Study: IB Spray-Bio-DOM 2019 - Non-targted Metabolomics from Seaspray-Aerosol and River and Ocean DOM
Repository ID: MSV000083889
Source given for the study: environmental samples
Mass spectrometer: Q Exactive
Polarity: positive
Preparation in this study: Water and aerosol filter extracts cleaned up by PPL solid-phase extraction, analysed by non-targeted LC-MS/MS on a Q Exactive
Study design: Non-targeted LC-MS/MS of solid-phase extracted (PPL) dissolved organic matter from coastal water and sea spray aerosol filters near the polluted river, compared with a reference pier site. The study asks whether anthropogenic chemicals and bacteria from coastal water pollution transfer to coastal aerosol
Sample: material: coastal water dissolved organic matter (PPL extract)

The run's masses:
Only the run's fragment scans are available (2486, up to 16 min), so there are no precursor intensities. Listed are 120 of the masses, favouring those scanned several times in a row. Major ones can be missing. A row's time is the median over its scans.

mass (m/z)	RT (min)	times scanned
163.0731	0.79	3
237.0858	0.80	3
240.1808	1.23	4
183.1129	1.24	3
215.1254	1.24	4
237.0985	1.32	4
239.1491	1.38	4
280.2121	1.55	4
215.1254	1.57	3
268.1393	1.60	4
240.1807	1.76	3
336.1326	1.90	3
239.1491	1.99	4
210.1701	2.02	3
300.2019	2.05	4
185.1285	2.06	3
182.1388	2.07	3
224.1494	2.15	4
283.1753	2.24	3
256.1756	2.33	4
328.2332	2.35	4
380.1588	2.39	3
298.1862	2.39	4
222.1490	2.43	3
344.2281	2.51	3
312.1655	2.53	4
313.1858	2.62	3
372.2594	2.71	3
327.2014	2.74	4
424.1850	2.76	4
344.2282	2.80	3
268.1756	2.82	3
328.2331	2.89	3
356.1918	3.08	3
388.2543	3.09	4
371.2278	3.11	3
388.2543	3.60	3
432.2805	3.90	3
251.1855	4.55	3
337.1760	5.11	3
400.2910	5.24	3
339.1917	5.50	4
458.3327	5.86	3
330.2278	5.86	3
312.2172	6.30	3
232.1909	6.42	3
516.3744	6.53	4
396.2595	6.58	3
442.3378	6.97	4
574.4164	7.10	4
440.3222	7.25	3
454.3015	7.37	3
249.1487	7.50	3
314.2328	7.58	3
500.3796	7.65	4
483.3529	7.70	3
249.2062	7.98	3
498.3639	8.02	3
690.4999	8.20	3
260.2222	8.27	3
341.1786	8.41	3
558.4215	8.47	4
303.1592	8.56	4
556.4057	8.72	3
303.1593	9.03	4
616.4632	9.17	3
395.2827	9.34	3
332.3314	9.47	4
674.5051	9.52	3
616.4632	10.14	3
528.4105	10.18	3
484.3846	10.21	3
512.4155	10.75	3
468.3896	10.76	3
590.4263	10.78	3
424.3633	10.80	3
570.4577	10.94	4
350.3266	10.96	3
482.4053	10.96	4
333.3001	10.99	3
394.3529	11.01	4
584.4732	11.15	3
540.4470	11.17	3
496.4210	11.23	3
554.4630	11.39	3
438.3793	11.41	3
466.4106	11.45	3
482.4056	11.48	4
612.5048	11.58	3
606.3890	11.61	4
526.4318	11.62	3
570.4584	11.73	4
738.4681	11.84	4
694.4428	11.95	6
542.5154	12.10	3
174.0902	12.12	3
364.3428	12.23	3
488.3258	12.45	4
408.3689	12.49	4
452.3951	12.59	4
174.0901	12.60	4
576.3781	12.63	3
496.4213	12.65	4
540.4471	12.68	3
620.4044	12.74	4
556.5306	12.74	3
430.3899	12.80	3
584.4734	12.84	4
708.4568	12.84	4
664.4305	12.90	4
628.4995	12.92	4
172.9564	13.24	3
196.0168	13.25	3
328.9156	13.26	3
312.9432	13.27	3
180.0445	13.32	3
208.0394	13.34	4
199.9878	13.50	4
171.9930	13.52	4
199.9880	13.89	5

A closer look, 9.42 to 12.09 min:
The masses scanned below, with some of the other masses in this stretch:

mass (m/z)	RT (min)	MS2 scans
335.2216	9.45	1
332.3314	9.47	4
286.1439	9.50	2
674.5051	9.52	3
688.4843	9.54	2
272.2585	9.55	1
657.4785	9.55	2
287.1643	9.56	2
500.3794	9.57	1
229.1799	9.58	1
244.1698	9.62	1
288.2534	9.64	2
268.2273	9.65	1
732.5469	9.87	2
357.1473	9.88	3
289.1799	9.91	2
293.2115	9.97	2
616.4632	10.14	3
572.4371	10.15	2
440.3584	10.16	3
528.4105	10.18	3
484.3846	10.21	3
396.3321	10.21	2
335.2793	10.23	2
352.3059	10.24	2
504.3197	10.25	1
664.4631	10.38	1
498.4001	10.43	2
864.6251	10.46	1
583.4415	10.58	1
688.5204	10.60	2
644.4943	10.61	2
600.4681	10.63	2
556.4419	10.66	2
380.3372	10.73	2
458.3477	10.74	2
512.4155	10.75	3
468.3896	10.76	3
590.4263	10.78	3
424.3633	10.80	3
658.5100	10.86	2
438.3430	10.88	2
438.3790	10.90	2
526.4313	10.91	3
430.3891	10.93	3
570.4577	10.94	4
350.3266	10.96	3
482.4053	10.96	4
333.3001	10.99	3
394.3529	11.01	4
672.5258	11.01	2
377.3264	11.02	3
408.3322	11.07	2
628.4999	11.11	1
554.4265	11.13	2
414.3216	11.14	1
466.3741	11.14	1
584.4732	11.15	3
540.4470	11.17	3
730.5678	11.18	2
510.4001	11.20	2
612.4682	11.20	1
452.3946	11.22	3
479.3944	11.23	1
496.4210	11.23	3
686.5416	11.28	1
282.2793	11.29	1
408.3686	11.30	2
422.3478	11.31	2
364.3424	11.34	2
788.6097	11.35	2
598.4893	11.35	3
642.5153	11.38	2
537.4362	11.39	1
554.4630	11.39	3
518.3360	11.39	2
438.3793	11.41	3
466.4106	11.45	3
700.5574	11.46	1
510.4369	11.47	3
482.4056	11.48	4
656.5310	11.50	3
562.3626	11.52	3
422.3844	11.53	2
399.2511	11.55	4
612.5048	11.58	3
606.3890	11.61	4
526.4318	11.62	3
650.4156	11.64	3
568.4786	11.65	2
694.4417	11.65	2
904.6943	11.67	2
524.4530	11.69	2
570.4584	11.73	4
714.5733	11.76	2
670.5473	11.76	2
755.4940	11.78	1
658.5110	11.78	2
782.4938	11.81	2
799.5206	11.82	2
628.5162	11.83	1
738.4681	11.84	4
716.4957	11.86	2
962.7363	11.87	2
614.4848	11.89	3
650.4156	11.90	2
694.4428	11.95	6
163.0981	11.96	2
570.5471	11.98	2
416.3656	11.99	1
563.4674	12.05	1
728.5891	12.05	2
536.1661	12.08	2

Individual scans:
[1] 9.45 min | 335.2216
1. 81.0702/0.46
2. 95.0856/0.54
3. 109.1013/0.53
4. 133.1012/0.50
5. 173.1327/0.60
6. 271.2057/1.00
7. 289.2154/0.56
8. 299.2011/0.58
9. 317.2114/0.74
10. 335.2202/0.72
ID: C20H31O4+; most likely C20H30O4 as [M+H]+. No structure assigned. (p = 0.94). Class: Prenol lipids.
Ranked candidates for C20H30O4 [M+H]+:
  C=CC1(C)CC(O)C2(CCC3C(C)(C(=O)O)CCCC3(C)C2=O)C1: 0.09
  8alpha-8-Hydroxy-12-oxo-13-abieten-18-oic acid, CC(C)C1=CC2(O)CCC3C(C)(C(=O)O)CCCC3(C)C2CC1=O: 0.07
  not listed: 0.84
Peak formulas, by exact mass:
  335.2202 C20H31O4+ (precursor)
  317.2114 C20H29O3+ (H2O lost)
  299.2011 C20H27O2+ (2 H2O lost)
  271.2057 C19H27O+ (CH2O2 + H2O lost)
  173.1327 C13H17+
  109.1013 C8H13+
  95.0856 C7H11+
  81.0702 C6H9+

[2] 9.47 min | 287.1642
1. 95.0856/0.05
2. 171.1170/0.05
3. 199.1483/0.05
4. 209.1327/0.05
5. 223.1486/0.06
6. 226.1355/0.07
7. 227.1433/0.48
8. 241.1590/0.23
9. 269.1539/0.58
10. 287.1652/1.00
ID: Ion formula C18H23O3+; adduct and structure open. (p = 1.00).
Peak formulas, by exact mass:
  287.1652 C18H23O3+ (precursor)
  269.1539 C18H21O2+ (H2O lost)
  241.1590 C17H21O+ (CH2O2 lost)
  227.1433 C16H19O+ (C2H4O2 lost)
  226.1355 C16H18O+•
  223.1486 C17H19+ (CH2O2 + H2O lost)
  209.1327 C16H17+ (C2H6O3 lost)
  199.1483 C15H19+ (C3H4O3 lost)
  171.1170 C13H15+
  95.0856 C7H11+

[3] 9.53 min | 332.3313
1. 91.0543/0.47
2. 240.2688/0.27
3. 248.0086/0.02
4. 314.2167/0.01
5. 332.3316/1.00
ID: [M]+ of C23H42N: Benzyl-dimethyl-tetradecylammonium, CCCCCCCCCCCCCC[N+](C)(C)Cc1ccccc1, or an isomer much like it. (p = 0.97). Class: Benzene and substituted derivatives.
Peak formulas, by exact mass:
  332.3316 C23H42N+ (precursor)
  240.2688 C16H34N+ (C7H8 lost)
  91.0543 C7H7+

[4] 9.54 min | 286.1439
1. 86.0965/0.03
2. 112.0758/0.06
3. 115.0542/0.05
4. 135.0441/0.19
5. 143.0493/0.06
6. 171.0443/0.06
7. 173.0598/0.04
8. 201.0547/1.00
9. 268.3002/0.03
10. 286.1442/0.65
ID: [M+H]+, C17H19NO3, C(C=CC(=O)N1CCCCC1)=Cc1ccc2c(c1)OCO2, Piperine [level 2]. (Alkaloids and derivatives).
Peak formulas, by exact mass:
  286.1442 C17H20NO3+ (precursor)
  201.0547 C12H9O3+ from *C(=O)C=CC=Cc1ccc2c(c1)OCO2
  173.0598 C11H9O2+ from *C=CC=Cc1ccc2c(c1)OCO2
  171.0443 C11H7O2+
  143.0493 C10H7O+
  135.0441 C8H7O2+
  115.0542 C9H7+
  112.0758 C6H10NO+ from *C(=O)N1CCCCC1
  86.0965 C5H12N+ from *N1CCCCC1

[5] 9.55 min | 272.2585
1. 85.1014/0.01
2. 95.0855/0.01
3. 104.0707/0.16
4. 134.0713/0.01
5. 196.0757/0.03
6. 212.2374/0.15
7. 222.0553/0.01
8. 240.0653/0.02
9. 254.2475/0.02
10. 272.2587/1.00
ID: C16H34NO2+; most likely C16H33NO2 as [M+H]+. No structure assigned. (p = 0.95). Class: Carboxylic acids and derivatives.
Ranked candidates for C16H33NO2 [M+H]+:
  2-(Dodecyldimethylammonio)acetate, CCCCCCCCCCCC[N+](C)(C)CC(=O)[O-]: 0.21
  methyl 2-(dodecylamino)propanoate, CCCCCCCCCCCCNC(C)C(=O)OC: 0.03
  not listed: 0.76
Peak formulas, by exact mass:
  272.2587 C16H34NO2+ (precursor)
  254.2475 C16H32NO+ (H2O lost)
  212.2374 C14H30N+ (C2H4O2 lost)
  104.0707 C4H10NO2+
  95.0855 C7H11+
  85.1014 C6H13+

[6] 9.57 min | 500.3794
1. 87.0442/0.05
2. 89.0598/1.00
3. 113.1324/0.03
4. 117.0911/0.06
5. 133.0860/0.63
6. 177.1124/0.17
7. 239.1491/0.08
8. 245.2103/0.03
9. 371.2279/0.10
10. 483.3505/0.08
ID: C24H54NO9+; most likely C24H50O9 as [M+NH4]+. No structure assigned. (p = 0.99). Class: Organooxygen compounds.
Ranked candidates for C24H50O9 [M+NH4]+:
  CCCCCCCCOCCOCCOCCOCCOCCOCCOCCOCCO: 0.47
  CCCCC(CC)COCCOCCOCCOCCOCCOCCOCCOCCO: 0.05
  not listed: 0.48
Peak formulas, by exact mass:
  371.2279 C16H35O9+
  239.1491 C10H23O6+
  177.1124 C8H17O4+
  117.0911 C6H13O2+
  89.0598 C4H9O2+
  87.0442 C4H7O2+

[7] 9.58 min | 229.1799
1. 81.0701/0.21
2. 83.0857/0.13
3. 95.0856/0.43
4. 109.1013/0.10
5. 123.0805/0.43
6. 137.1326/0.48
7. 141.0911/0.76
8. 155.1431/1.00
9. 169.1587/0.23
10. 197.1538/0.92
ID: C13H25O3+; most likely C13H24O3 as [M+H]+. No structure assigned. (p = 0.97).
Peak formulas, by exact mass:
  197.1538 C12H21O2+ (CH4O lost)
  169.1587 C11H21O+ (C2H4O2 lost)
  155.1431 C10H19O+ (C3H6O2 lost)
  141.0911 C8H13O2+ (C5H12O lost)
  137.1326 C10H17+ (C3H8O3 lost)
  123.0805 C8H11O+
  109.1013 C8H13+
  95.0856 C7H11+
  83.0857 C6H11+
  81.0701 C6H9+

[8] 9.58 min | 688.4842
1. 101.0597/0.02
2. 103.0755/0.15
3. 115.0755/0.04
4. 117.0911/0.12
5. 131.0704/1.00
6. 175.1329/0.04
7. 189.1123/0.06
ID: C33H70NO13+; most likely C33H66O13 as [M+NH4]+. No structure assigned. (p = 0.98).
Ranked candidates for C33H66O13 [M+NH4]+:
  CC(O)COC(C)COC(C)COC(C)COC(C)COC(C)COC(C)COC(C)COC(C)COC(C)COC(C)C(=O)O (in silico): 0.12
  CC(O)COC(C)COC(C)COC(C)COC(C)COC(C)COC(C)COC(C)COC(C)COC(C)COCCC(=O)O: 0.06
  not listed: 0.82
Peak formulas, by exact mass:
  189.1123 C9H17O4+
  175.1329 C9H19O3+
  131.0704 C6H11O3+
  117.0911 C6H13O2+
  103.0755 C5H11O2+

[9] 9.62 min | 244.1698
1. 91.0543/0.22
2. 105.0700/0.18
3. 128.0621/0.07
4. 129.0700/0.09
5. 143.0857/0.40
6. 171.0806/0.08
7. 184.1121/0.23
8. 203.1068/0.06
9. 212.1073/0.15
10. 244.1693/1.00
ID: [M+H]+ of C16H21NO; best candidate, uncertain: Isobutylphendienamide, CC(C)CNC(=O)C=CC=CCc1ccccc1. (p = 0.63).
Ranked candidates for C16H21NO [M+H]+:
  Isobutylphendienamide, CC(C)CNC(=O)C=CC=CCc1ccccc1: 0.63
  not listed: 0.37
Peak formulas, by exact mass:
  244.1693 C16H22NO+ (precursor)
  184.1121 C13H14N+ (C3H8O lost)
  171.0806 C12H11O+ (C4H11N lost)
  143.0857 C11H11+
  129.0700 C10H9+
  128.0621 C10H8+•
  105.0700 C8H9+
  91.0543 C7H7+

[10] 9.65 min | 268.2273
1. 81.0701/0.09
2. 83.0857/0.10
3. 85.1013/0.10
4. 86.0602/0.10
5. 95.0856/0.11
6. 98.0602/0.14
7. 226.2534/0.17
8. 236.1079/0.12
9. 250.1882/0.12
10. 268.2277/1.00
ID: Best ion formula, uncertain: C16H30NO2+. (p = 0.84).
Peak formulas, by exact mass:
  268.2277 C16H30NO2+ (precursor)
  95.0856 C7H11+
  85.1013 C6H13+
  83.0857 C6H11+
  81.0701 C6H9+

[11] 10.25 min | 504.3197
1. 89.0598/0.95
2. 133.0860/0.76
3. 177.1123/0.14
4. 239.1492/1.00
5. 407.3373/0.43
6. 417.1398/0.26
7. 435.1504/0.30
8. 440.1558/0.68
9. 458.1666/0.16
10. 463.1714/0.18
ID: [M+NH4]+ of C22H46O9S; a weak lead is C12-alkyl-5-ethoxy-sulfate, CCCCCCCCCCCCOCCOCCOCCOCCOCCOS(=O)(=O)O or something close to it. (p = 0.67). Class: Organic sulfuric acids and derivatives. A better scan would help confirm this.
Peak formulas, by exact mass:
  407.3373 C22H47O6+ (H3NO3S lost)
  239.1492 C10H23O6+
  177.1123 C8H17O4+
  89.0598 C4H9O2+

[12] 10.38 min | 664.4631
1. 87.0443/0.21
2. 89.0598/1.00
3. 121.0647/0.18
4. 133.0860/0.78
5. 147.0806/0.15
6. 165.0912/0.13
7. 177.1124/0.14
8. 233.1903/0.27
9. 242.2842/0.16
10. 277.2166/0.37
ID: C34H66NO11+; most likely C34H62O11 as [M+NH4]+. No structure assigned. (p = 0.78).
Ranked candidates for C34H62O11 [M+NH4]+:
  Oxtoxynol-10, CC(C)(C)CC(C)(C)c1ccc(OCCOCCOCCOCCOCCOCCOCCOCCOCCOCCO)cc1: 0.28
  CCCCCCCCc1ccc(OCCOCCOCCOCCOCCOCCOCCOCCOCCOCCO)cc1: 0.10
  not listed: 0.62
Peak formulas, by exact mass:
  277.2166 C18H29O2+
  242.2842 C16H36N+
  233.1903 C16H25O+
  177.1124 C8H17O4+
  165.0912 C10H13O2+
  147.0806 C10H11O+
  121.0647 C8H9O+
  89.0598 C4H9O2+
  87.0443 C4H7O2+

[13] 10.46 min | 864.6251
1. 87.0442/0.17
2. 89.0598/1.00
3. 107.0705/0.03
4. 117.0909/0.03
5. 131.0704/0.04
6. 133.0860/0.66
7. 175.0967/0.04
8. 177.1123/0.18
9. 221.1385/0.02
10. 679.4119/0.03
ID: Best ion formula, uncertain: C42H90NO16+. (p = 0.67).
Ranked candidates for C42H86O16 [M+NH4]+:
  CCCCCCCCCCCCOCCOCCOCCOCCOCCOCCOCCOCCOCCOCCOCCOCCOCCOCCOCCO: 0.43
  not listed: 0.57
Peak formulas, by exact mass:
  177.1123 C8H17O4+
  131.0704 C6H11O3+
  89.0598 C4H9O2+
  87.0442 C4H7O2+

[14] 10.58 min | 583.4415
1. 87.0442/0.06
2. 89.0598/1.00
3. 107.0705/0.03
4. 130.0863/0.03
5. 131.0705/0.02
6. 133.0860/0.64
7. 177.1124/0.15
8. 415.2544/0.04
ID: Likely Polidocanol, CCCCCCCCCCCCOCCOCCOCCOCCOCCOCCOCCOCCOCCO or a close isomer (C30H62O10, [M+H]+). (p = 0.81). Class: Organooxygen compounds.
Peak formulas, by exact mass:
  177.1124 C8H17O4+
  89.0598 C4H9O2+
  87.0442 C4H7O2+

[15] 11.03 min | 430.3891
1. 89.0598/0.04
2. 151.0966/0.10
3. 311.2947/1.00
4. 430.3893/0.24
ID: Ion formula C25H52NO4+; adduct and structure open. A better scan would help confirm this. (p = 0.91).
Peak formulas, by exact mass:
  430.3893 C25H52NO4+ (precursor)
  311.2947 C20H39O2+
  151.0966 C6H15O4+

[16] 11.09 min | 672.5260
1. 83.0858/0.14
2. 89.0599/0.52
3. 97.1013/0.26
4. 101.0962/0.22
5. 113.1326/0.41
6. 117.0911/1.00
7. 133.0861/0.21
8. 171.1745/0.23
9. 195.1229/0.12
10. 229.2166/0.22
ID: C34H74NO11+; most likely C34H70O11 as [M+NH4]+. No structure assigned. (p = 0.96). Class: Organooxygen compounds.
Ranked candidates for C34H70O11 [M+NH4]+:
  CCCCCCCCOCC(C)OCC(C)OCC(C)OCC(C)OCC(C)OCC(C)OCCOCCOCCOCCO (in silico): 0.19
  not listed: 0.81
Peak formulas, by exact mass:
  229.2166 C14H29O2+
  195.1229 C8H19O5+
  171.1745 C11H23O+
  117.0911 C6H13O2+
  113.1326 C8H17+
  101.0962 C6H13O+
  97.1013 C7H13+
  89.0599 C4H9O2+
  83.0858 C6H11+

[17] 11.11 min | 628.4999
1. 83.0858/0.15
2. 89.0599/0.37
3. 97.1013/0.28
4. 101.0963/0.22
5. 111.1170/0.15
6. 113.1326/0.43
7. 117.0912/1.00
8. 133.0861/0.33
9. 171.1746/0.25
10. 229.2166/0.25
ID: C32H70NO10+; most likely C32H66O10 as [M+NH4]+. No structure assigned. (p = 0.98).
Ranked candidates for C32H66O10 [M+NH4]+:
  CCCCCCCCOCC(C)OCC(C)OCC(C)OCC(C)OCC(C)OCC(C)OCCOCCOCCO (in silico): 0.21
  not listed: 0.79
Peak formulas, by exact mass:
  229.2166 C14H29O2+
  171.1746 C11H23O+
  117.0912 C6H13O2+
  113.1326 C8H17+
  111.1170 C8H15+
  101.0963 C6H13O+
  97.1013 C7H13+
  89.0599 C4H9O2+
  83.0858 C6H11+

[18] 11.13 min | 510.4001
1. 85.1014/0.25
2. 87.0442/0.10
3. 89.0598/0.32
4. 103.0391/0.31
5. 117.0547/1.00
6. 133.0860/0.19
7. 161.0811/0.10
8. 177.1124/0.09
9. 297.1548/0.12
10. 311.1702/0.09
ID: [M+NH4]+ of C26H52O8; a weak lead is CCCCCCCCCCCCCOCCOCCOCCOCCOCCOCC(=O)OC or something close to it. (p = 0.51). Class: Carboxylic acids and derivatives.
Peak formulas, by exact mass:
  311.1702 C13H27O8+
  297.1548 C12H25O8+
  177.1124 C8H17O4+
  161.0811 C7H13O4+
  117.0547 C5H9O3+
  103.0391 C4H7O3+
  89.0598 C4H9O2+
  87.0442 C4H7O2+
  85.1014 C6H13+

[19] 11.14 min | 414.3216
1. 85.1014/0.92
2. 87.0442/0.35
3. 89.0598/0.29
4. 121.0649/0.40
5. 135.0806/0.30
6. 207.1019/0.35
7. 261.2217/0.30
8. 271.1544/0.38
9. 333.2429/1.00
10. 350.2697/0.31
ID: Best ion formula, uncertain: C23H44NO5+. A better scan would help confirm this. (p = 0.74).
Ranked candidates for C23H43NO5 [M+H]+:
  dimethyl 2-(hexadecanoylamino)pentanedioate, CCCCCCCCCCCCCCCC(=O)NC(CCC(=O)OC)C(=O)OC: 0.24
  not listed: 0.76
Peak formulas, by exact mass:
  350.2697 C21H36NO3+
  333.2429 C21H33O3+
  271.1544 C14H23O5+
  207.1019 C12H15O3+
  135.0806 C9H11O+
  121.0649 C8H9O+
  87.0442 C4H7O2+
  85.1014 C6H13+

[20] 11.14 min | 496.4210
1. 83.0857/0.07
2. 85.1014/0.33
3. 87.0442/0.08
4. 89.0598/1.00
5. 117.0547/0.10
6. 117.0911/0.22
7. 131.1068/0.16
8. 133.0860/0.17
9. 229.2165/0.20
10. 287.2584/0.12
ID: C26H58NO7+; most likely C26H54O7 as [M+NH4]+. No structure assigned. (p = 0.98). Class: Organooxygen compounds.
Peak formulas, by exact mass:
  229.2165 C14H29O2+
  131.1068 C7H15O2+
  117.0911 C6H13O2+
  117.0547 C5H9O3+
  87.0442 C4H7O2+
  85.1014 C6H13+
  83.0857 C6H11+

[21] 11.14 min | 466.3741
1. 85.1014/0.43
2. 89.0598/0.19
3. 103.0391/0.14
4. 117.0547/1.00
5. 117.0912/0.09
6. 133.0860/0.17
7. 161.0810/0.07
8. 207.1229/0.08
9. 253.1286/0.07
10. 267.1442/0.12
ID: [M+NH4]+ of C24H48O7; a weak lead is CCCCCCCCCCCCCOCCOCCOCCOCCOCC(=O)OC or something close to it. (p = 0.60). Class: Carboxylic acids and derivatives.
Peak formulas, by exact mass:
  267.1442 C11H23O7+
  253.1286 C10H21O7+
  207.1229 C9H19O5+
  161.0810 C7H13O4+
  117.0912 C6H13O2+
  117.0547 C5H9O3+
  103.0391 C4H7O3+
  85.1014 C6H13+

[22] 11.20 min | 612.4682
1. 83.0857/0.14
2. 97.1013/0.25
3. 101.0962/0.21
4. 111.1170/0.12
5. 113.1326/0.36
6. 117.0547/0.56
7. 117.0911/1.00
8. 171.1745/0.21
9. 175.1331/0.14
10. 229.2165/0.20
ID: C31H66NO10+; most likely C31H62O10 as [M+NH4]+. No structure assigned. (p = 0.92).
Peak formulas, by exact mass:
  229.2165 C14H29O2+
  175.1331 C9H19O3+
  171.1745 C11H23O+
  117.0911 C6H13O2+
  117.0547 C5H9O3+
  113.1326 C8H17+
  111.1170 C8H15+
  101.0962 C6H13O+
  97.1013 C7H13+
  83.0857 C6H11+

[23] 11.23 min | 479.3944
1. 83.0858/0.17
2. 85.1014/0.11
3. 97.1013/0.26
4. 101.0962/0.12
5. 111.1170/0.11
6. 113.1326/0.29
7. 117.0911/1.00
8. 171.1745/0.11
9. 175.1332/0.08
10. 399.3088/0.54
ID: Appears at about the same time as scan 20, and the two masses fit one molecule, C26H54O7, as [M+NH4]+ there and [M+H]+ here. The ion is then C26H55O7+.
Ranked candidates for C26H54O7 [M+H]+:
  CCCCCCCCOC(C)COC(C)COC(C)COC(C)COC(C)COC(C)CO: 0.18
  CCCCCCCCOCC(C)OCC(C)OCC(C)OCC(C)OCC(C)OCC(C)O (in silico): 0.09
  not listed: 0.73
Peak formulas, by exact mass:
  175.1332 C9H19O3+
  171.1745 C11H23O+
  117.0911 C6H13O2+
  113.1326 C8H17+
  111.1170 C8H15+
  101.0962 C6H13O+
  97.1013 C7H13+
  85.1014 C6H13+
  83.0858 C6H11+

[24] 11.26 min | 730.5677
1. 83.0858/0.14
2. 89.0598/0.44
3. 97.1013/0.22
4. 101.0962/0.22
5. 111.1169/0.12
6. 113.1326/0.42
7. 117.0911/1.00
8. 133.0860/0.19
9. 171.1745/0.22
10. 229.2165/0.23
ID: C37H80NO12+; most likely C37H76O12 as [M+NH4]+. No structure assigned. (p = 0.95). Class: Organooxygen compounds.
Ranked candidates for C37H76O12 [M+NH4]+:
  CCCCCCCCOCC(C)OCC(C)OCC(C)OCC(C)OCC(C)OCC(C)OCC(C)OCCOCCOCCOCCO (in silico): 0.15
  not listed: 0.85
Peak formulas, by exact mass:
  229.2165 C14H29O2+
  171.1745 C11H23O+
  117.0911 C6H13O2+
  113.1326 C8H17+
  111.1169 C8H15+
  101.0962 C6H13O+
  97.1013 C7H13+
  89.0598 C4H9O2+
  83.0858 C6H11+

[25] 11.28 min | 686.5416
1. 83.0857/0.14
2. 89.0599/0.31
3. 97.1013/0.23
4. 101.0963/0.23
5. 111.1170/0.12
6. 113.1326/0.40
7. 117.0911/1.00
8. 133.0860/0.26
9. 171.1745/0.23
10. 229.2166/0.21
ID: C35H76NO11+; most likely C35H72O11 as [M+NH4]+. No structure assigned. (p = 0.96). Class: Organooxygen compounds.
Ranked candidates for C35H72O11 [M+NH4]+:
  CCCCCCCCOCC(C)OCC(C)OCC(C)OCC(C)OCC(C)OCC(C)OCC(C)OCCOCCOCCO (in silico): 0.12
  not listed: 0.88
Peak formulas, by exact mass:
  229.2166 C14H29O2+
  171.1745 C11H23O+
  117.0911 C6H13O2+
  113.1326 C8H17+
  111.1170 C8H15+
  101.0963 C6H13O+
  97.1013 C7H13+
  89.0599 C4H9O2+
  83.0857 C6H11+

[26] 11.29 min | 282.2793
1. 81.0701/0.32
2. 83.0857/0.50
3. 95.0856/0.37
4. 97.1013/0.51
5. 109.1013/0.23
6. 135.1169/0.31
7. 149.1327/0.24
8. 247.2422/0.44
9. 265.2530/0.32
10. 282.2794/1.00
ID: Ion formula C18H36NO+; adduct and structure open. (p = 1.00). Class: Fatty Acyls.
Peak formulas, by exact mass:
  282.2794 C18H36NO+ (precursor)
  265.2530 C18H33O+ (NH3 lost)
  247.2422 C18H31+ (H2O + NH3 lost)
  149.1327 C11H17+
  135.1169 C10H15+
  109.1013 C8H13+
  97.1013 C7H13+
  95.0856 C7H11+
  83.0857 C6H11+
  81.0701 C6H9+

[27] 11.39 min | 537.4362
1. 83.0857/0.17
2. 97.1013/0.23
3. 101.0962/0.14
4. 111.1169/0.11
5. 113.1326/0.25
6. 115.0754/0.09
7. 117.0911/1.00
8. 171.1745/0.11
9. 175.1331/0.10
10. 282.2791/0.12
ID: C29H61O8+; most likely C29H60O8 as [M+H]+. No structure assigned. (p = 0.93). Class: Organooxygen compounds.
Ranked candidates for C29H60O8 [M+H]+:
  CCCCCCCCOCC(C)OCC(C)OCC(C)OCC(C)OCC(C)OCC(C)OCC(C)O (in silico): 0.13
  not listed: 0.87
Peak formulas, by exact mass:
  175.1331 C9H19O3+
  171.1745 C11H23O+
  117.0911 C6H13O2+
  115.0754 C6H11O2+
  113.1326 C8H17+
  111.1169 C8H15+
  101.0962 C6H13O+
  97.1013 C7H13+
  83.0857 C6H11+

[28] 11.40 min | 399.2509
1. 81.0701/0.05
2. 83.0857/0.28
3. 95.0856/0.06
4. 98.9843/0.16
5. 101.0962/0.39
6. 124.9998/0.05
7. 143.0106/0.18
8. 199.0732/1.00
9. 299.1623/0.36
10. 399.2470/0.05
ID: Tentative: Tri(butoxyethyl)phosphate (C18H39O7P, [M+H]+), CCCCOCCOP(=O)(OCCOCCCC)OCCOCCCC, or a close isomer. Class: Organic phosphoric acids and derivatives.
Peak formulas, by exact mass:
  399.2470 C18H40O7P+ (precursor)
  299.1623 C12H28O6P+
  199.0732 C6H16O5P+
  143.0106 C2H8O5P+
  124.9998 C2H6O4P+
  101.0962 C6H13O+
  98.9843 H4O4P+
  83.0857 C6H11+

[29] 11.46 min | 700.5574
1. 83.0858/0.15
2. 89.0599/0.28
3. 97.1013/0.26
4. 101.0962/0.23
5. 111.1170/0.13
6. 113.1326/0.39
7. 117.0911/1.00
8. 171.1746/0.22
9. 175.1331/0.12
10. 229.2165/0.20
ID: C36H78NO11+; most likely C36H74O11 as [M+NH4]+. No structure assigned. (p = 0.93). Class: Organooxygen compounds.
Ranked candidates for C36H74O11 [M+NH4]+:
  CCCCCCCCOCC(C)OCC(C)OCC(C)OCC(C)OCC(C)OCC(C)OCC(C)OCC(C)OCCOCCO (in silico): 0.17
  not listed: 0.83
Peak formulas, by exact mass:
  229.2165 C14H29O2+
  175.1331 C9H19O3+
  171.1746 C11H23O+
  117.0911 C6H13O2+
  113.1326 C8H17+
  111.1170 C8H15+
  101.0962 C6H13O+
  97.1013 C7H13+
  89.0599 C4H9O2+
  83.0858 C6H11+

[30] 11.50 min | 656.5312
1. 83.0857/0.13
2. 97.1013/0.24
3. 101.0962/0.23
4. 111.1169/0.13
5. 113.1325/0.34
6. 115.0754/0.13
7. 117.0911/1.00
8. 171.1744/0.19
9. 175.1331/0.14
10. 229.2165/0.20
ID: C34H74NO10+; most likely C34H70O10 as [M+NH4]+. No structure assigned. (p = 0.94). Class: Organooxygen compounds.
Peak formulas, by exact mass:
  229.2165 C14H29O2+
  175.1331 C9H19O3+
  171.1744 C11H23O+
  117.0911 C6H13O2+
  115.0754 C6H11O2+
  113.1325 C8H17+
  111.1169 C8H15+
  101.0962 C6H13O+
  97.1013 C7H13+
  83.0857 C6H11+

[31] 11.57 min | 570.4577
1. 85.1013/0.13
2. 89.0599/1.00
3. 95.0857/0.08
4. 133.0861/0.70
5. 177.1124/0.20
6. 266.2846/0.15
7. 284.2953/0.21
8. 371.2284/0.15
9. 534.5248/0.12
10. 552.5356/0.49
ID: Ion formula C29H64NO9+; adduct and structure open. (p = 0.97). Class: Organooxygen compounds.
Peak formulas, by exact mass:
  371.2284 C16H35O9+
  284.2953 C18H38NO+
  266.2846 C18H36N+
  177.1124 C8H17O4+
  95.0857 C7H11+
  89.0599 C4H9O2+
  85.1013 C6H13+

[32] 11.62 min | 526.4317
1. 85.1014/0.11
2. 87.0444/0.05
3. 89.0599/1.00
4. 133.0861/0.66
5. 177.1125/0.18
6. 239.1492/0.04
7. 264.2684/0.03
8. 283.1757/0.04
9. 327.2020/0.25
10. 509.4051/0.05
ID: C27H60NO8+; most likely C27H56O8 as [M+NH4]+. No structure assigned. (p = 0.98). Class: Organooxygen compounds.
Ranked candidates for C27H56O8 [M+NH4]+:
  CCCCCCCCCCCCCOCCOCCOCCOCCOCCOCCOCCO: 0.19
  CCCCCCCCCCCC(C)OCCOCCOCCOCCOCCOCCOCCO (in silico): 0.10
  not listed: 0.71
Peak formulas, by exact mass:
  509.4051 C27H57O8+ (NH3 lost)
  327.2020 C14H31O8+
  239.1492 C10H23O6+
  87.0444 C4H7O2+
  85.1014 C6H13+

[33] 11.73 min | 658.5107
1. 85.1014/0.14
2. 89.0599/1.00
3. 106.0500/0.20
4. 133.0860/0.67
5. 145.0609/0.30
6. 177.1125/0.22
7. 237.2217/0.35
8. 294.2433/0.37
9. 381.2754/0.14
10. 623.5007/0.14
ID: Best ion formula, uncertain: C33H72NO11+. (p = 0.75). Class: Organooxygen compounds.
Peak formulas, by exact mass:
  294.2433 C18H32NO2+
  237.2217 C16H29O+
  177.1125 C8H17O4+
  89.0599 C4H9O2+
  85.1014 C6H13+

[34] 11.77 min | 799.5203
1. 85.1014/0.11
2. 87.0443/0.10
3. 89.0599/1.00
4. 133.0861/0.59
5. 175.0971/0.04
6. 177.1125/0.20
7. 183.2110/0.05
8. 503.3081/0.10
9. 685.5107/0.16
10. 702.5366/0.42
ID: Low-mass fragments fit 89.0599 C4H9O2+, 87.0443 C4H7O2+, 85.1014 C6H13+. Possible markers: 89.0599 (polyethylene glycol unit). Formula: undetermined. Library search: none.

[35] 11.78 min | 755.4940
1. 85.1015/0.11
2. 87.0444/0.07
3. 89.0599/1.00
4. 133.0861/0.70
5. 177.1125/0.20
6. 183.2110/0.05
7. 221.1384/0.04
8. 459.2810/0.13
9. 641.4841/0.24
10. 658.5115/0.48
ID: Best ion formula, uncertain: C33H75N2O14S+. This ion alone may not settle the call. (p = 0.75).
Peak formulas, by exact mass:
  459.2810 C20H43O11+
  221.1384 C10H21O5+
  183.2110 C13H27+
  177.1125 C8H17O4+
  89.0599 C4H9O2+
  87.0444 C4H7O2+
  85.1015 C6H13+

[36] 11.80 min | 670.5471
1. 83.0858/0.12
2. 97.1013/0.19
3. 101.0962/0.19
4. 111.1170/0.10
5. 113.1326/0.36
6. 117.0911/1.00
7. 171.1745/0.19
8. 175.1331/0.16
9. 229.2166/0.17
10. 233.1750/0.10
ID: C35H76NO10+; most likely C35H72O10 as [M+NH4]+. No structure assigned. (p = 0.94). Class: Organooxygen compounds.
Ranked candidates for C35H72O10 [M+NH4]+:
  CCCCCCCCOCC(C)OCC(C)OCC(C)OCC(C)OCC(C)OCC(C)OCC(C)OCC(C)OCC(C)O (in silico): 0.14
  not listed: 0.86
Peak formulas, by exact mass:
  233.1750 C12H25O4+
  229.2166 C14H29O2+
  175.1331 C9H19O3+
  171.1745 C11H23O+
  117.0911 C6H13O2+
  113.1326 C8H17+
  111.1170 C8H15+
  101.0962 C6H13O+
  97.1013 C7H13+
  83.0858 C6H11+

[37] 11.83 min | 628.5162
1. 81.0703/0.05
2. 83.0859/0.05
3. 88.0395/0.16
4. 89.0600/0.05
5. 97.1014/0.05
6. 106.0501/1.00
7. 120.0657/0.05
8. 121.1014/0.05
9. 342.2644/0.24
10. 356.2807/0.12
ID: C36H70NO7+; most likely C36H69NO7 as [M+H]+. No structure assigned. (p = 0.94). Class: Carboxylic acids and derivatives.
Ranked candidates for C36H69NO7 [M+H]+:
  CC(C)CCCCCCCCCCCC(CC(=O)NC(CO)C(=O)O)OC(=O)CC(O)CCCCCCCCCCC(C)C (in silico): 0.12
  not listed: 0.88
Peak formulas, by exact mass:
  356.2807 C20H38NO4+
  342.2644 C19H36NO4+
  121.1014 C9H13+
  120.0657 C4H10NO3+
  106.0501 C3H8NO3+
  97.1014 C7H13+
  88.0395 C3H6NO2+
  83.0859 C6H11+
  81.0703 C6H9+

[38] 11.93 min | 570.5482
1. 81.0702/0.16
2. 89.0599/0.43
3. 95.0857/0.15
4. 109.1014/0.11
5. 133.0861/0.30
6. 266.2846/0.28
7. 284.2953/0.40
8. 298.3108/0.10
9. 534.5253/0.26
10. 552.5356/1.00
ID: C35H72NO4+; most likely C35H71NO4 as [M+H]+. No structure assigned. (p = 0.96).
Peak formulas, by exact mass:
  552.5356 C35H70NO3+ (H2O lost)
  534.5253 C35H68NO2+ (2 H2O lost)
  298.3108 C19H40NO+
  284.2953 C18H38NO+
  266.2846 C18H36N+
  109.1014 C8H13+
  95.0857 C7H11+
  81.0702 C6H9+

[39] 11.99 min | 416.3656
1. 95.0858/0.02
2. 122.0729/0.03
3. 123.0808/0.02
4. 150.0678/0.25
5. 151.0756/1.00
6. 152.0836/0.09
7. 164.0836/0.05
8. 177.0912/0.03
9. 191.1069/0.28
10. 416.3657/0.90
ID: Low-mass fragments fit 151.0756 C9H11O2+. Formula candidates: C24H51NO2P+ 0.30. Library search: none.

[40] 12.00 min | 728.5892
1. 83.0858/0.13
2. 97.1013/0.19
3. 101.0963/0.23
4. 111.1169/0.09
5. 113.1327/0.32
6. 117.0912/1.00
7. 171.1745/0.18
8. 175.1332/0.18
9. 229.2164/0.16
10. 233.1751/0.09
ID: C38H82NO11+; most likely C38H78O11 as [M+NH4]+. No structure assigned. (p = 0.95). Class: Organooxygen compounds.
Ranked candidates for C38H78O11 [M+NH4]+:
  CCCCCCCCOC(C)COC(C)COC(C)COC(C)COC(C)COC(C)COC(C)COC(C)COC(C)COC(C)CO: 0.15
  CCCCCCCCOCC(C)OCC(C)OCC(C)OCC(C)OCC(C)OCC(C)OCC(C)OCC(C)OCC(C)OCC(C)O (in silico): 0.12
  not listed: 0.73
Peak formulas, by exact mass:
  233.1751 C12H25O4+
  229.2164 C14H29O2+
  175.1332 C9H19O3+
  171.1745 C11H23O+
  117.0912 C6H13O2+
  113.1327 C8H17+
  111.1169 C8H15+
  101.0963 C6H13O+
  97.1013 C7H13+
  83.0858 C6H11+

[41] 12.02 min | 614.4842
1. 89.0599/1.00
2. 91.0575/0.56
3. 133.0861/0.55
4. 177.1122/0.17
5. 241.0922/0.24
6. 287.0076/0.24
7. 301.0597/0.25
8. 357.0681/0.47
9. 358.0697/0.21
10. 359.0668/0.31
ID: C31H68NO10+; most likely C31H64O10 as [M+NH4]+. No structure assigned.

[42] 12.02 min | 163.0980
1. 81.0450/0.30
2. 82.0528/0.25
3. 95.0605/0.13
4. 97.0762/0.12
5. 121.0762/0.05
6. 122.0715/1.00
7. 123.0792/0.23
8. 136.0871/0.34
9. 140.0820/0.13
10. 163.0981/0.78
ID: Ion formula C8H11N4+; adduct and structure open. (p = 1.00).
Peak formulas, by exact mass:
  163.0981 C8H11N4+ (precursor)
  136.0871 C7H10N3+ (HCN lost)
  123.0792 C6H9N3+•
  122.0715 C6H8N3+ (C2H3N lost)
  121.0762 C7H9N2+ (CH2N2 lost)
  97.0762 C5H9N2+ (C3H2N2 lost)
  95.0605 C5H7N2+ (C3H4N2 lost)
  81.0450 C4H5N2+ (C4H6N2 lost)

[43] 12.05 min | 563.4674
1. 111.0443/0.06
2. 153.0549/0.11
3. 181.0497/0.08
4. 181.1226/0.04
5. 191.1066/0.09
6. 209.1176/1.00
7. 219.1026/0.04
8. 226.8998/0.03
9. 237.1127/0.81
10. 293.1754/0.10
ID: Ion formula C35H63O5+; adduct and structure open. (p = 0.98).
Peak formulas, by exact mass:
  293.1754 C17H25O4+
  237.1127 C13H17O4+
  219.1026 C13H15O3+
  209.1176 C12H17O3+
  191.1066 C12H15O2+
  181.0497 C9H9O4+
  153.0549 C8H9O3+
  111.0443 C6H7O2+

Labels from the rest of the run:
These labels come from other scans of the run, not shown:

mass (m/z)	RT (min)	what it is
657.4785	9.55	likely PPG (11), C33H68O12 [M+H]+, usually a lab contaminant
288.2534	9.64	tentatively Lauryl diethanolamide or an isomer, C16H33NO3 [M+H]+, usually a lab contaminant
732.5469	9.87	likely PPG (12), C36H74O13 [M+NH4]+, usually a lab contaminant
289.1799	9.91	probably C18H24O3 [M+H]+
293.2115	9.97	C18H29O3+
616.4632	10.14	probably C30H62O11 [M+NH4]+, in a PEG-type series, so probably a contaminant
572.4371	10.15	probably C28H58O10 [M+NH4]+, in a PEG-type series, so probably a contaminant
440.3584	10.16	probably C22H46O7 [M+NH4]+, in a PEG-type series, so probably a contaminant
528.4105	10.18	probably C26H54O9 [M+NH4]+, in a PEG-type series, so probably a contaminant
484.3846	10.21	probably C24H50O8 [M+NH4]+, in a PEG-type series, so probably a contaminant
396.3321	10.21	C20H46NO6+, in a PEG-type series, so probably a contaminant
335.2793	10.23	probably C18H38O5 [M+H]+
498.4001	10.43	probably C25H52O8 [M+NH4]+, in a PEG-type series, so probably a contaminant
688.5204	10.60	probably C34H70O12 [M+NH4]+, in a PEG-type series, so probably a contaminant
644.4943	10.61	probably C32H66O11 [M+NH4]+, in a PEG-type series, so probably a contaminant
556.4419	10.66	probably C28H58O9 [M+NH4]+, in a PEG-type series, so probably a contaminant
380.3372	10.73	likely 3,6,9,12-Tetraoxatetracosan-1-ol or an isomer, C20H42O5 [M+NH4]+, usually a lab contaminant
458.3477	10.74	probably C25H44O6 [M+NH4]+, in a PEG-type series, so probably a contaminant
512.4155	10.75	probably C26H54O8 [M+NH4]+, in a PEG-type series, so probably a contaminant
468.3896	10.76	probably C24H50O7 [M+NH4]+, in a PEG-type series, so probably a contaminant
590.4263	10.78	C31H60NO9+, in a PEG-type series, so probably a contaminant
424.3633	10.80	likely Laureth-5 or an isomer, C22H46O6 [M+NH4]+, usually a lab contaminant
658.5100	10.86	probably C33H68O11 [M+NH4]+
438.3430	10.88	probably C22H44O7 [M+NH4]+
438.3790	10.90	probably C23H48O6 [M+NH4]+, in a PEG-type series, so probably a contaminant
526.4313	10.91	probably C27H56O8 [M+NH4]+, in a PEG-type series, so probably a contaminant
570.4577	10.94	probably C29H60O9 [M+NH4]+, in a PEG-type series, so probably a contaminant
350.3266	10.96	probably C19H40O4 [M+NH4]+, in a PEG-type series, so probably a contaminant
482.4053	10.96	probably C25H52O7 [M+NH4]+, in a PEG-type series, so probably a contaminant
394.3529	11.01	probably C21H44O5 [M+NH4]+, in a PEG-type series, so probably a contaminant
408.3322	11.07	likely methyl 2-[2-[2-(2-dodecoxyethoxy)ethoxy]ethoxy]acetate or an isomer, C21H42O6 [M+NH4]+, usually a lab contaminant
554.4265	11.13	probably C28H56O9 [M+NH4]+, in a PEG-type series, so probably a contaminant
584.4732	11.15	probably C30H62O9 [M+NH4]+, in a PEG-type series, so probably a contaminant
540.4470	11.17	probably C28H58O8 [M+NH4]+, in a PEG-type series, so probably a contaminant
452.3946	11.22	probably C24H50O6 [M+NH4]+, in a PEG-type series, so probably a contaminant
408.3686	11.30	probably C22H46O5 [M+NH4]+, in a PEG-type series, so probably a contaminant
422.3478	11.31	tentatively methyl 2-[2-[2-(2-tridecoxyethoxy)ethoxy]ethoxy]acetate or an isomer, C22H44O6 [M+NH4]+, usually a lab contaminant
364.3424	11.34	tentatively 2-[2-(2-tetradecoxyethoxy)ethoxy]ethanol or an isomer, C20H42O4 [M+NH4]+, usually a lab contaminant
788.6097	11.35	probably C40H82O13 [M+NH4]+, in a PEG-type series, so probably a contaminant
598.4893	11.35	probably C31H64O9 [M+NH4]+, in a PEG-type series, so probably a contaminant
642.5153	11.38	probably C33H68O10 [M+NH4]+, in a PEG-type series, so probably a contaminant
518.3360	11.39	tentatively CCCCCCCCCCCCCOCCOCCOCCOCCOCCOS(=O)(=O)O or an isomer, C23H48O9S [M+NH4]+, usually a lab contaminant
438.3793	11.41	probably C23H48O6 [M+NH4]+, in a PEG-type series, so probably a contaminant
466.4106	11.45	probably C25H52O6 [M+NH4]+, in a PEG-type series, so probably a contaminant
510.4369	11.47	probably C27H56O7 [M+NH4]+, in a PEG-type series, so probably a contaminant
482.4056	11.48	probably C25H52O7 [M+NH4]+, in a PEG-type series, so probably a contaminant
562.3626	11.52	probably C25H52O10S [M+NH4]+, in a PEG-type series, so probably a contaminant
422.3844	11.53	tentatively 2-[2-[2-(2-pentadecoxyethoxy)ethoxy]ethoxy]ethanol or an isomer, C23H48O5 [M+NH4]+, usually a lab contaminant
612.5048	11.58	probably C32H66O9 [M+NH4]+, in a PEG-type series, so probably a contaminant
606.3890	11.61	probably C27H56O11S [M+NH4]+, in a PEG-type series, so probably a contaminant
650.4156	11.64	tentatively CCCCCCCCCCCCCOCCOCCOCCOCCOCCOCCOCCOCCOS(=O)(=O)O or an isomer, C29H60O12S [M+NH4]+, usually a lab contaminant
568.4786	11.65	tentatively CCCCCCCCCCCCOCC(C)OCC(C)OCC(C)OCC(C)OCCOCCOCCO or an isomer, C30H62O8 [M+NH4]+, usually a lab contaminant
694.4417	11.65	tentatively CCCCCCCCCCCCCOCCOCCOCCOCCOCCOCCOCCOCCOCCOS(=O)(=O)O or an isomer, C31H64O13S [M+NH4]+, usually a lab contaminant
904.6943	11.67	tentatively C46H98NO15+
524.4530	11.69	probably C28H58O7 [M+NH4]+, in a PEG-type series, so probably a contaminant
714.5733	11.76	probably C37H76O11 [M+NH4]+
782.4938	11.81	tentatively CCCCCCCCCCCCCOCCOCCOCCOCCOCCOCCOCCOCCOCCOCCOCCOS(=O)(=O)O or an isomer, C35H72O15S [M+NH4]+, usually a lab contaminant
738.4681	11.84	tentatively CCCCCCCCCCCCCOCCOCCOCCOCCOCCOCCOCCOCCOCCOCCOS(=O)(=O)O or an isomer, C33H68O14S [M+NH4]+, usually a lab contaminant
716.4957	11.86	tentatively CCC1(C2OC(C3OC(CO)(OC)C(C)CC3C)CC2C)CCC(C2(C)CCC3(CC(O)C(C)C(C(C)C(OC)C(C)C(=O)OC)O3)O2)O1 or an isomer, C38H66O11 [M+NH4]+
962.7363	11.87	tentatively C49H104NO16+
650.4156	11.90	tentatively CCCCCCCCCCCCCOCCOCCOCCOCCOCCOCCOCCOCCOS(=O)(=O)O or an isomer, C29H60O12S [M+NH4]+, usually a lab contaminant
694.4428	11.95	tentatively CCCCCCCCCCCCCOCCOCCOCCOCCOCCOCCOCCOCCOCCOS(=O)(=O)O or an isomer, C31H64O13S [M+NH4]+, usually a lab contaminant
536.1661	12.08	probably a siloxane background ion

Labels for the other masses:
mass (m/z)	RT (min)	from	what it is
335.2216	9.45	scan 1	probably C20H30O4 [M+H]+
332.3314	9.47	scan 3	Benzyl-dimethyl-tetradecylammonium or an isomer, C23H42N [M]+, usually a lab contaminant
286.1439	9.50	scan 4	putatively Piperine, C17H19NO3 [M+H]+
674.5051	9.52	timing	probably [M+NH4]+ of the molecule that gives 657.4785 (likely PPG (11)), usually a lab contaminant
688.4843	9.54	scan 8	probably C33H66O13 [M+NH4]+
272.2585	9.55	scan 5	probably C16H33NO2 [M+H]+
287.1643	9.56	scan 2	C18H23O3+
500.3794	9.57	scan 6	probably C24H50O9 [M+NH4]+
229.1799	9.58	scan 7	probably C13H24O3 [M+H]+
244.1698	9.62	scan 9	tentatively Isobutylphendienamide, C16H21NO [M+H]+
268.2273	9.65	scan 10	tentatively C16H30NO2+
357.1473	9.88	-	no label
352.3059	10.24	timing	probably [M+NH4]+ of the molecule that gives 335.2793 (C18H38O5)
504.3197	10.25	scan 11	tentatively C12-alkyl-5-ethoxy-sulfate or an isomer, C22H46O9S [M+NH4]+, usually a lab contaminant
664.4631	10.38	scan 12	probably C34H62O11 [M+NH4]+
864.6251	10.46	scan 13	tentatively C42H90NO16+, in a PEG-type series, so probably a contaminant
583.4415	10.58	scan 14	likely Polidocanol or an isomer, C30H62O10 [M+H]+, usually a lab contaminant
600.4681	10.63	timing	probably [M+NH4]+ of the molecule that gives 583.4415 (likely Polidocanol or an isomer), usually a lab contaminant
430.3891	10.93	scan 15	probably C25H52NO4+
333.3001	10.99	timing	probably [M+H]+ of the molecule that gives 350.3266 (C19H40O4), in a PEG-type series, so probably a contaminant
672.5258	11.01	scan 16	probably C34H70O11 [M+NH4]+, in a PEG-type series, so probably a contaminant
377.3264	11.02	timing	probably [M+H]+ of the molecule that gives 394.3529 (C21H44O5), in a PEG-type series, so probably a contaminant
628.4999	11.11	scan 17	probably C32H66O10 [M+NH4]+, in a PEG-type series, so probably a contaminant
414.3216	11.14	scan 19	tentatively C23H44NO5+, in a PEG-type series, so probably a contaminant
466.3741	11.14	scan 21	tentatively CCCCCCCCCCCCCOCCOCCOCCOCCOCC(=O)OC or an isomer, C24H48O7 [M+NH4]+, usually a lab contaminant
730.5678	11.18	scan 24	probably C37H76O12 [M+NH4]+, in a PEG-type series, so probably a contaminant
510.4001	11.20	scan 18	tentatively CCCCCCCCCCCCCOCCOCCOCCOCCOCCOCC(=O)OC or an isomer, C26H52O8 [M+NH4]+, usually a lab contaminant
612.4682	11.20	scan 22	probably C31H62O10 [M+NH4]+
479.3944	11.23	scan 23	probably C26H54O7 [M+H]+, in a PEG-type series, so probably a contaminant
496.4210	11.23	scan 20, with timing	probably [M+NH4]+ of the molecule that gives 479.3944 (C26H54O7), in a PEG-type series, so probably a contaminant
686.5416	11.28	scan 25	probably C35H72O11 [M+NH4]+, in a PEG-type series, so probably a contaminant
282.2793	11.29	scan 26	C18H36NO+
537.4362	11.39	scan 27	probably C29H60O8 [M+H]+
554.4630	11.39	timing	probably [M+NH4]+ of the molecule that gives 537.4362 (C29H60O8)
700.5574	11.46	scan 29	probably C36H74O11 [M+NH4]+, in a PEG-type series, so probably a contaminant
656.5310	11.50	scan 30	probably C34H70O10 [M+NH4]+, in a PEG-type series, so probably a contaminant
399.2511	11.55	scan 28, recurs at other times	tentatively Tri(butoxyethyl)phosphate or an isomer, C18H39O7P [M+H]+, usually a lab contaminant (perhaps background, or a peak's tail)
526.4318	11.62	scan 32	probably C27H56O8 [M+NH4]+, in a PEG-type series, so probably a contaminant
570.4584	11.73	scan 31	C29H64NO9+, in a PEG-type series, so probably a contaminant
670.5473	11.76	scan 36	probably C35H72O10 [M+NH4]+
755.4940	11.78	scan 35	tentatively C33H75N2O14S+
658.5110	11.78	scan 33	tentatively C33H72NO11+
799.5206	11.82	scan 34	no label
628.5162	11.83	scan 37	probably C36H69NO7 [M+H]+
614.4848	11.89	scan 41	probably C31H64O10 [M+NH4]+
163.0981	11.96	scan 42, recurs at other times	C8H11N4+ (perhaps background, or a peak's tail)
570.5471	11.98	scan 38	probably C35H71NO4 [M+H]+
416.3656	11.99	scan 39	no label
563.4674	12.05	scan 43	C35H63O5+
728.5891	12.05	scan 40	probably C38H78O11 [M+NH4]+

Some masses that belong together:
- At 9.55 min, 2 masses probably come from one molecule, likely PPG (11) (C33H68O12), usually a lab contaminant: 657.4785 [M+H]+ and 674.5051 [M+NH4]+.
- At 10.23 min, 2 masses probably come from one molecule, C18H38O5: 335.2793 [M+H]+ and 352.3059 [M+NH4]+.
- At 10.58 min, 2 masses probably come from one molecule, likely Polidocanol or an isomer (C30H62O10), usually a lab contaminant: 583.4415 [M+H]+ and 600.4681 [M+NH4]+.
- At 10.96 min, 2 masses probably come from one molecule, C19H40O4, in a PEG-type series, so probably a contaminant: 350.3266 [M+NH4]+ and 333.3001 [M+H]+.
- At 11.01 min, 2 masses probably come from one molecule, C21H44O5, in a PEG-type series, so probably a contaminant: 394.3529 [M+NH4]+ and 377.3264 [M+H]+.
- At 11.23 min, 2 masses probably come from one molecule, C26H54O7, in a PEG-type series, so probably a contaminant: 479.3944 [M+H]+ and 496.4210 [M+NH4]+.
- At 11.39 min, 2 masses probably come from one molecule, C29H60O8: 537.4362 [M+H]+ and 554.4630 [M+NH4]+.